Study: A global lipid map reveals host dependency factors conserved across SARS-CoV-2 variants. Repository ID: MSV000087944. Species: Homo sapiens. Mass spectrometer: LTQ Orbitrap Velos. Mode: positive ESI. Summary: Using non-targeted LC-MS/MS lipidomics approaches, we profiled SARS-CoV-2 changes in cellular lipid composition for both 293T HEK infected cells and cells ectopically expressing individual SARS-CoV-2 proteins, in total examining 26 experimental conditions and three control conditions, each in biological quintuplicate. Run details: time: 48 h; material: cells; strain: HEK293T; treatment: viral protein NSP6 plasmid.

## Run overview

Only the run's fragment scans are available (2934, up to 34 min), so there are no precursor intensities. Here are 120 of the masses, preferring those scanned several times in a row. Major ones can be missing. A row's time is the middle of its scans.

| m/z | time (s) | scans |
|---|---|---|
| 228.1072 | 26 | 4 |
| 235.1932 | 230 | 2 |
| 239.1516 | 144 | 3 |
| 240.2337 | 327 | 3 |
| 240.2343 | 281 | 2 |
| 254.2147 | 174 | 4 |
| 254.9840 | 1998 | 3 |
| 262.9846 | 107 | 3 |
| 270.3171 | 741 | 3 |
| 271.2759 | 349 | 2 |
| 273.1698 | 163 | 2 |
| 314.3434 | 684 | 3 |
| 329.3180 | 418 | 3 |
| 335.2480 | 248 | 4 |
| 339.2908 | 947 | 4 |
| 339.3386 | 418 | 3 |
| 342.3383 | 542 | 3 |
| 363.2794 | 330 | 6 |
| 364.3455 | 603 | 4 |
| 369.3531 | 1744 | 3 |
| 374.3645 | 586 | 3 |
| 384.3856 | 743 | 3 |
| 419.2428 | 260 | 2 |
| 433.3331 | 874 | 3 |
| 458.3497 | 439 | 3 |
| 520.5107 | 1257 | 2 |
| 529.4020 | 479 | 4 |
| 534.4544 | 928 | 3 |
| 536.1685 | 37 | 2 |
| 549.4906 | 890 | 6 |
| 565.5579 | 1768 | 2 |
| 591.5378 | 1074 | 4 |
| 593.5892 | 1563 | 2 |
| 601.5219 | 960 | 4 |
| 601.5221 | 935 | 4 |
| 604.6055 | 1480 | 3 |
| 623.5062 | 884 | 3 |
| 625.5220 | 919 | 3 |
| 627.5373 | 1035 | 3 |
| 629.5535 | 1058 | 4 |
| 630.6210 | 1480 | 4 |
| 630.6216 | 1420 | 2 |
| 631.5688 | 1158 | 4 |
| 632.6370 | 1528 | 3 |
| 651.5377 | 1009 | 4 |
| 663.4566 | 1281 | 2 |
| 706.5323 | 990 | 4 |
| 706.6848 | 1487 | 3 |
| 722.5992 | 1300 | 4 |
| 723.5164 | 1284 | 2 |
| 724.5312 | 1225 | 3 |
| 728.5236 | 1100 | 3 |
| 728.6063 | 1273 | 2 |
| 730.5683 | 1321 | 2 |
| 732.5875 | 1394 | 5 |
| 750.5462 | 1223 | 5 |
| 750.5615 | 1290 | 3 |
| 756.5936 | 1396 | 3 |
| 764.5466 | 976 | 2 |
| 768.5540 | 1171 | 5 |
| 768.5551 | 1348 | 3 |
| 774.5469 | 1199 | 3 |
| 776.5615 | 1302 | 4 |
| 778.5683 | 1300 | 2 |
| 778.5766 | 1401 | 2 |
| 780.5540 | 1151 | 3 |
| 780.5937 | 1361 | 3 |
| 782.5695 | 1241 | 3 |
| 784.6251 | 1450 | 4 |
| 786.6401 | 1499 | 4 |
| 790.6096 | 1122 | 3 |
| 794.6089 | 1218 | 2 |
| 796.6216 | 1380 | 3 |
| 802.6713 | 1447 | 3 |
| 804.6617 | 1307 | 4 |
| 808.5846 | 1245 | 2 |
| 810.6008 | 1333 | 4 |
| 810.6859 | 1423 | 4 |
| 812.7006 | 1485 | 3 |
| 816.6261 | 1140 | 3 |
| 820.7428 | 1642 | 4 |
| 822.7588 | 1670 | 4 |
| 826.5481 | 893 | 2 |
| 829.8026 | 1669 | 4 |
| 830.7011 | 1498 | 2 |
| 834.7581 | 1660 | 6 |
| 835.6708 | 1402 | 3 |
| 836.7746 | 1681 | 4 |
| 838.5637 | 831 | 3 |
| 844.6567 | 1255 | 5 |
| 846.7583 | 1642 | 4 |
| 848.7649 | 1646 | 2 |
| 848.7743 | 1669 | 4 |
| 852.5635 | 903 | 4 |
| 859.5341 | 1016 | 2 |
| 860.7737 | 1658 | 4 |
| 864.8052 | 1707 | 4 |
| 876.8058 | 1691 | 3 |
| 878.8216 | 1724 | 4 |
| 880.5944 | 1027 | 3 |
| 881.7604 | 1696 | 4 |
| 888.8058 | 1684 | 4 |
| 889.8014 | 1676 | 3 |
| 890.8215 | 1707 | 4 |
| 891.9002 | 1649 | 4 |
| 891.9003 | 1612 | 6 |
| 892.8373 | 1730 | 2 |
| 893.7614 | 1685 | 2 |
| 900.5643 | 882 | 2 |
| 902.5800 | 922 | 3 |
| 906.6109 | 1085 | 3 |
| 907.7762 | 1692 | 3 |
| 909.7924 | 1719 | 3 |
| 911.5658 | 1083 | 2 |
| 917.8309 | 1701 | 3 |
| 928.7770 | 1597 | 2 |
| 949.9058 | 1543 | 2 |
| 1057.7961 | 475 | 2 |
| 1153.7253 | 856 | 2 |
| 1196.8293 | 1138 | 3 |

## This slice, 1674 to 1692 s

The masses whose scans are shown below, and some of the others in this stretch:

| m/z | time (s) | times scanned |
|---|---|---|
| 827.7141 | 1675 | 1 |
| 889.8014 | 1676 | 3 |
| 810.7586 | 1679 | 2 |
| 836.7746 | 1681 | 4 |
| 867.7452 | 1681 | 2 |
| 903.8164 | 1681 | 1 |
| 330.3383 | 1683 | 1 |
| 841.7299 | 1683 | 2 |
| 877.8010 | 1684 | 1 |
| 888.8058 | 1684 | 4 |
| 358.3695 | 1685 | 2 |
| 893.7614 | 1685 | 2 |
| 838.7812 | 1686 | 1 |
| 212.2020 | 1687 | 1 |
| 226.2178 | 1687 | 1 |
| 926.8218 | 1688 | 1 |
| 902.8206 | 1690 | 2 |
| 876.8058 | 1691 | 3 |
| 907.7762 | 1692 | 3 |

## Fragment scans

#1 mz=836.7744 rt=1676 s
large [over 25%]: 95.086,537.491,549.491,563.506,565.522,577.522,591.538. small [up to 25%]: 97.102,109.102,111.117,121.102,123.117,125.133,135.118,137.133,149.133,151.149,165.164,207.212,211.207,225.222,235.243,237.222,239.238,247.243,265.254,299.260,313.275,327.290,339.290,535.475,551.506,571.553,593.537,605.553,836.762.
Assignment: Level 3: TG 49:1 | C52H98O6 | [M+NH4]+.
Peaks: 591.538 = C38H71O4+ | 577.522 = C37H69O4+ | 565.522 = C36H69O4+ | 563.506 = C36H67O4+ | 549.491 = C35H65O4+ | 537.491 = C34H65O4+ | 535.475 = C34H63O4+ | 265.254 = C18H33O+ | 239.238 = C16H31O+ | 237.222 = C16H29O+ | 211.207 = C14H27O+ | 151.149 = C11H19+ | 137.133 = C10H17+ | 135.118 = C10H15+ | 123.117 = C9H15+ | 121.102 = C9H13+ | 111.117 = C8H15+ | 109.102 = C8H13+ | 97.102 = C7H13+ | 95.086 = C7H11+

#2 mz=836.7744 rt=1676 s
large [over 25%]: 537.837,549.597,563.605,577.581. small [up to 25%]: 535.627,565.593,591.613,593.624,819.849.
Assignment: Tentative composition C52H102NO6+. This scan alone may not settle the call.

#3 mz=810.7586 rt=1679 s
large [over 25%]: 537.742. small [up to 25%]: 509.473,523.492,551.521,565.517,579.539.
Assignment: Tentative composition C50H100NO6+. Much of the strong signal is not assigned to this ion.

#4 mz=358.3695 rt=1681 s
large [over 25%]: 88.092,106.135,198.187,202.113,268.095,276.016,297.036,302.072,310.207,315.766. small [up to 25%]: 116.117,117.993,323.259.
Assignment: Ion formula C22H48NO2+; adduct and structure open.

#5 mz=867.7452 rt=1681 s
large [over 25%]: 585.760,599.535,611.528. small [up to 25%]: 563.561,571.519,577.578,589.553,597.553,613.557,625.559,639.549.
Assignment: Ion formula C54H100NaO6+; adduct and structure open. This scan alone may not settle the call.

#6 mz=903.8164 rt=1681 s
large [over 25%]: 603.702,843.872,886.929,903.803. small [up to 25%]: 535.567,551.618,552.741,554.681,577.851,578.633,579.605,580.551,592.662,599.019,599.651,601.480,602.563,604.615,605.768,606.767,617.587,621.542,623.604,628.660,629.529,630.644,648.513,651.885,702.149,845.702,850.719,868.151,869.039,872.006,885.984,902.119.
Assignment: Tentative composition C56H107N2O6+. This ion alone may not settle the call.

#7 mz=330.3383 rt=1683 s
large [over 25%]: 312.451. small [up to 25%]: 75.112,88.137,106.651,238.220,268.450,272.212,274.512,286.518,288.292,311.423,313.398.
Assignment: Ion formula C20H44NO2+; adduct and structure open. Much of the strong signal is not assigned to this ion.

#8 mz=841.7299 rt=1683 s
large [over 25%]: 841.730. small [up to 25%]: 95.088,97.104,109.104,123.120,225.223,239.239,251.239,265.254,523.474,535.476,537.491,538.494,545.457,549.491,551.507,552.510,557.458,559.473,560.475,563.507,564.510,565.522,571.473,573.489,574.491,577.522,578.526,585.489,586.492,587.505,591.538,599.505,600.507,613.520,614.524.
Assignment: Appears at about the same time as scan 1, and together they fit one molecule, C52H98O6, as [M+NH4]+ there and [M+Na]+ here. The ion is then C52H98NaO6+.
Peaks: 841.730 = C52H98NaO6+ (precursor) | 613.520 = C38H70NaO4+ | 599.505 = C37H68NaO4+ | 591.538 = C38H71O4+ | 585.489 = C36H66NaO4+ | 577.522 = C37H69O4+ | 571.473 = C35H64NaO4+ | 565.522 = C36H69O4+ | 563.507 = C36H67O4+ | 557.458 = C34H62NaO4+ | 551.507 = C35H67O4+ | 549.491 = C35H65O4+ | 545.457 = C33H62NaO4+ | 537.491 = C34H65O4+ | 535.476 = C34H63O4+ | 265.254 = C18H33O+ | 251.239 = C17H31O+ | 239.239 = C16H31O+ | 225.223 = C15H29O+

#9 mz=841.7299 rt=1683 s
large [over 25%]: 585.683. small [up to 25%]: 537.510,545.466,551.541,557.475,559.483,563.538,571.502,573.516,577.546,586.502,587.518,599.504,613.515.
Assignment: Elutes with scan 1, and the two masses fit one molecule, C52H98O6, as [M+NH4]+ there and [M+Na]+ here. So this ion is probably C52H98NaO6+.

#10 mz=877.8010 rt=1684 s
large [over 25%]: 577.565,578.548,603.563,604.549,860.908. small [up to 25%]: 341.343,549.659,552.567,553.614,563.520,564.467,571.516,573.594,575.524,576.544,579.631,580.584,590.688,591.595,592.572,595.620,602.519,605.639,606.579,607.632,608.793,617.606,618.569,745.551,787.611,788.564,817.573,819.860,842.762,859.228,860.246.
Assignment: Tentative composition C54H105N2O6+. This ion alone may not settle the call.

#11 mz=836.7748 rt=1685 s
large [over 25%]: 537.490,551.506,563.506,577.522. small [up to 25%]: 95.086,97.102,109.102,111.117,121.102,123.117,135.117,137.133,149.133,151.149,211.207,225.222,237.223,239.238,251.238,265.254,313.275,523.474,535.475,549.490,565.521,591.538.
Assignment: Lipid: TG 49:1 (C52H98O6, [M+NH4]+).
Peaks: 591.538 = C38H71O4+ | 577.522 = C37H69O4+ | 565.521 = C36H69O4+ | 563.506 = C36H67O4+ | 551.506 = C35H67O4+ | 549.490 = C35H65O4+ | 537.490 = C34H65O4+ | 535.475 = C34H63O4+ | 313.275 = C19H37O3+ | 265.254 = C18H33O+ | 251.238 = C17H31O+ | 239.238 = C16H31O+ | 225.222 = C15H29O+ | 137.133 = C10H17+ | 135.117 = C10H15+ | 123.117 = C9H15+ | 121.102 = C9H13+ | 111.117 = C8H15+ | 109.102 = C8H13+ | 97.102 = C7H13+ | 95.086 = C7H11+

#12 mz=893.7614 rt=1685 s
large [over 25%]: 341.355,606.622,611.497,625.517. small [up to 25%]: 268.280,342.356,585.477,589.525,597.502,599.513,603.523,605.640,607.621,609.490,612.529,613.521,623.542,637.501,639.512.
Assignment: Tentative composition C56H102NaO6+. This scan alone may not settle the call.

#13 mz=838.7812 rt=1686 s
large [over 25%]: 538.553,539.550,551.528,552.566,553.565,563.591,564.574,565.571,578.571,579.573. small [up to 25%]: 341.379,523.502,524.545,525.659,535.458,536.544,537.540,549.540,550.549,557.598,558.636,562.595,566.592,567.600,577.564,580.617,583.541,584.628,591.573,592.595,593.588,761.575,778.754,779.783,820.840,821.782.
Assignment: Tentative composition C52H102NO6+. The selected precursor is its M+2 isotope peak.

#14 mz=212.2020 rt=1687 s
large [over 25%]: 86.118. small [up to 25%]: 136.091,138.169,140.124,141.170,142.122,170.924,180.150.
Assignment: Tentative composition C13H26NO+. This scan alone may not settle the call. Much of the strong signal is not assigned to this ion.

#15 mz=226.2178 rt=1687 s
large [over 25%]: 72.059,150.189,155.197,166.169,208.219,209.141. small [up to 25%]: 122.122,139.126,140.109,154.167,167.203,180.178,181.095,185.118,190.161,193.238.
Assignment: Tentative composition C14H28NO+. This scan alone may not settle the call. Much of the strong signal is not assigned to this ion.

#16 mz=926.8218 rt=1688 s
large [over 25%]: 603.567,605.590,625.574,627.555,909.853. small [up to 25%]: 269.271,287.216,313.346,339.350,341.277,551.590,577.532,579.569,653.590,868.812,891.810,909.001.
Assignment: Ion formula C59H108NO6+; adduct and structure open. This scan alone may not settle the call.

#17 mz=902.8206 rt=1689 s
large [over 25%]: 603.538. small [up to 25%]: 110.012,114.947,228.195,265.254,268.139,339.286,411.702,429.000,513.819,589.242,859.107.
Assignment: [M+NH4]+ of TG 54:3, C57H104O6 (rule-based lipid annotation). Only the total of carbons and double bonds is known.
Peaks: 603.538 = C39H71O4+ | 265.254 = C18H33O+

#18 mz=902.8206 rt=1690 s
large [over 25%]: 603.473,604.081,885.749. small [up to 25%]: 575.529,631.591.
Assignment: Tentative composition C57H108NO6+. This scan alone may not settle the call. Much of the strong signal is not assigned to this ion.

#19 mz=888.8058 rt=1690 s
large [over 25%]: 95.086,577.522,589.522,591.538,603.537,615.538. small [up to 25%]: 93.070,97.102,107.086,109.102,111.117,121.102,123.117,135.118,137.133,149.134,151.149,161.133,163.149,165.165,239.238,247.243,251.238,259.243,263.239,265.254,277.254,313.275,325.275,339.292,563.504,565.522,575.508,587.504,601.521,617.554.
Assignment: Lipid: TG 53:3 (C56H102O6, [M+NH4]+).
Peaks: 617.554 = C40H73O4+ | 615.538 = C40H71O4+ | 603.537 = C39H71O4+ | 601.521 = C39H69O4+ | 591.538 = C38H71O4+ | 589.522 = C38H69O4+ | 587.504 = C38H67O4+ | 577.522 = C37H69O4+ | 575.508 = C37H67O4+ | 565.522 = C36H69O4+ | 563.504 = C36H67O4+ | 339.292 = C21H39O3+ | 325.275 = C20H37O3+ | 313.275 = C19H37O3+ | 277.254 = C19H33O+ | 265.254 = C18H33O+ | 263.239 = C18H31O+ | 259.243 = C19H31+ | 251.238 = C17H31O+ | 247.243 = C18H31+ | 239.238 = C16H31O+ | 165.165 = C12H21+ | 163.149 = C12H19+ | 161.133 = C12H17+ | 151.149 = C11H19+ | 149.134 = C11H17+ | 137.133 = C10H17+ | 135.118 = C10H15+ | 123.117 = C9H15+ | 121.102 = C9H13+ | 111.117 = C8H15+ | 109.102 = C8H13+ | 107.086 = C8H11+ | 97.102 = C7H13+ | 95.086 = C7H11+ | 93.070 = C7H9+

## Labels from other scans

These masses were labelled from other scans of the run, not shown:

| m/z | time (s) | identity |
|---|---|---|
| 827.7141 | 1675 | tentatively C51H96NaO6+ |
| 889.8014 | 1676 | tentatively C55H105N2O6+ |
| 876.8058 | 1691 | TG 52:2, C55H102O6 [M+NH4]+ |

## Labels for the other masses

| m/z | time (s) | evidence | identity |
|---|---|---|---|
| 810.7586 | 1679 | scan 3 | tentatively C50H100NO6+ (the spectrum may be mixed) |
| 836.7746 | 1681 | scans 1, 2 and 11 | TG 49:1, C52H98O6 [M+NH4]+ |
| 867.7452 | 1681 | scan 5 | probably C54H100NaO6+ |
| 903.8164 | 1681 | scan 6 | tentatively C56H107N2O6+ |
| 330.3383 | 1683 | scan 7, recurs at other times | probably C20H44NO2+ (the spectrum may be mixed) (perhaps background, or a peak's tail) |
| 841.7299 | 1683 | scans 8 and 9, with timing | probably [M+Na]+ of the molecule that gives 836.7746 (TG 49:1) |
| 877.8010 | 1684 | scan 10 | tentatively C54H105N2O6+ |
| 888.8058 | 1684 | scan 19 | TG 53:3, C56H102O6 [M+NH4]+ |
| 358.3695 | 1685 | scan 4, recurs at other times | probably C22H48NO2+ (perhaps background, or a peak's tail) |
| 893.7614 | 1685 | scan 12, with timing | probably [M+Na]+ of the molecule that gives 888.8058 (TG 53:3) |
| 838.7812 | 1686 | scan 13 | perhaps an isotope peak of C52H102NO6+ |
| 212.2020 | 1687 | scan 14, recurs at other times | tentatively C13H26NO+ (the spectrum may be mixed) (perhaps background, or a peak's tail) |
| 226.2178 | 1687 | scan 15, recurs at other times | tentatively C14H28NO+ (the spectrum may be mixed) (perhaps background, or a peak's tail) |
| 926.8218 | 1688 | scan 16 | probably C59H108NO6+ |
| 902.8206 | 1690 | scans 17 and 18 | TG 54:3, C57H104O6 [M+NH4]+ |
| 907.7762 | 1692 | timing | probably [M+Na]+ of the molecule that gives 902.8206 (TG 54:3) |

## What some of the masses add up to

- At 1681 s, 2 masses probably come from one molecule, TG 49:1 (C52H98O6): 836.7746 [M+NH4]+ and 841.7299 [M+Na]+.
- At 1684 s, 2 masses probably come from one molecule, TG 53:3 (C56H102O6): 888.8058 [M+NH4]+ and 893.7614 [M+Na]+.
- At 1690 s, 2 masses probably come from one molecule, TG 54:3 (C57H104O6): 902.8206 [M+NH4]+ and 907.7762 [M+Na]+.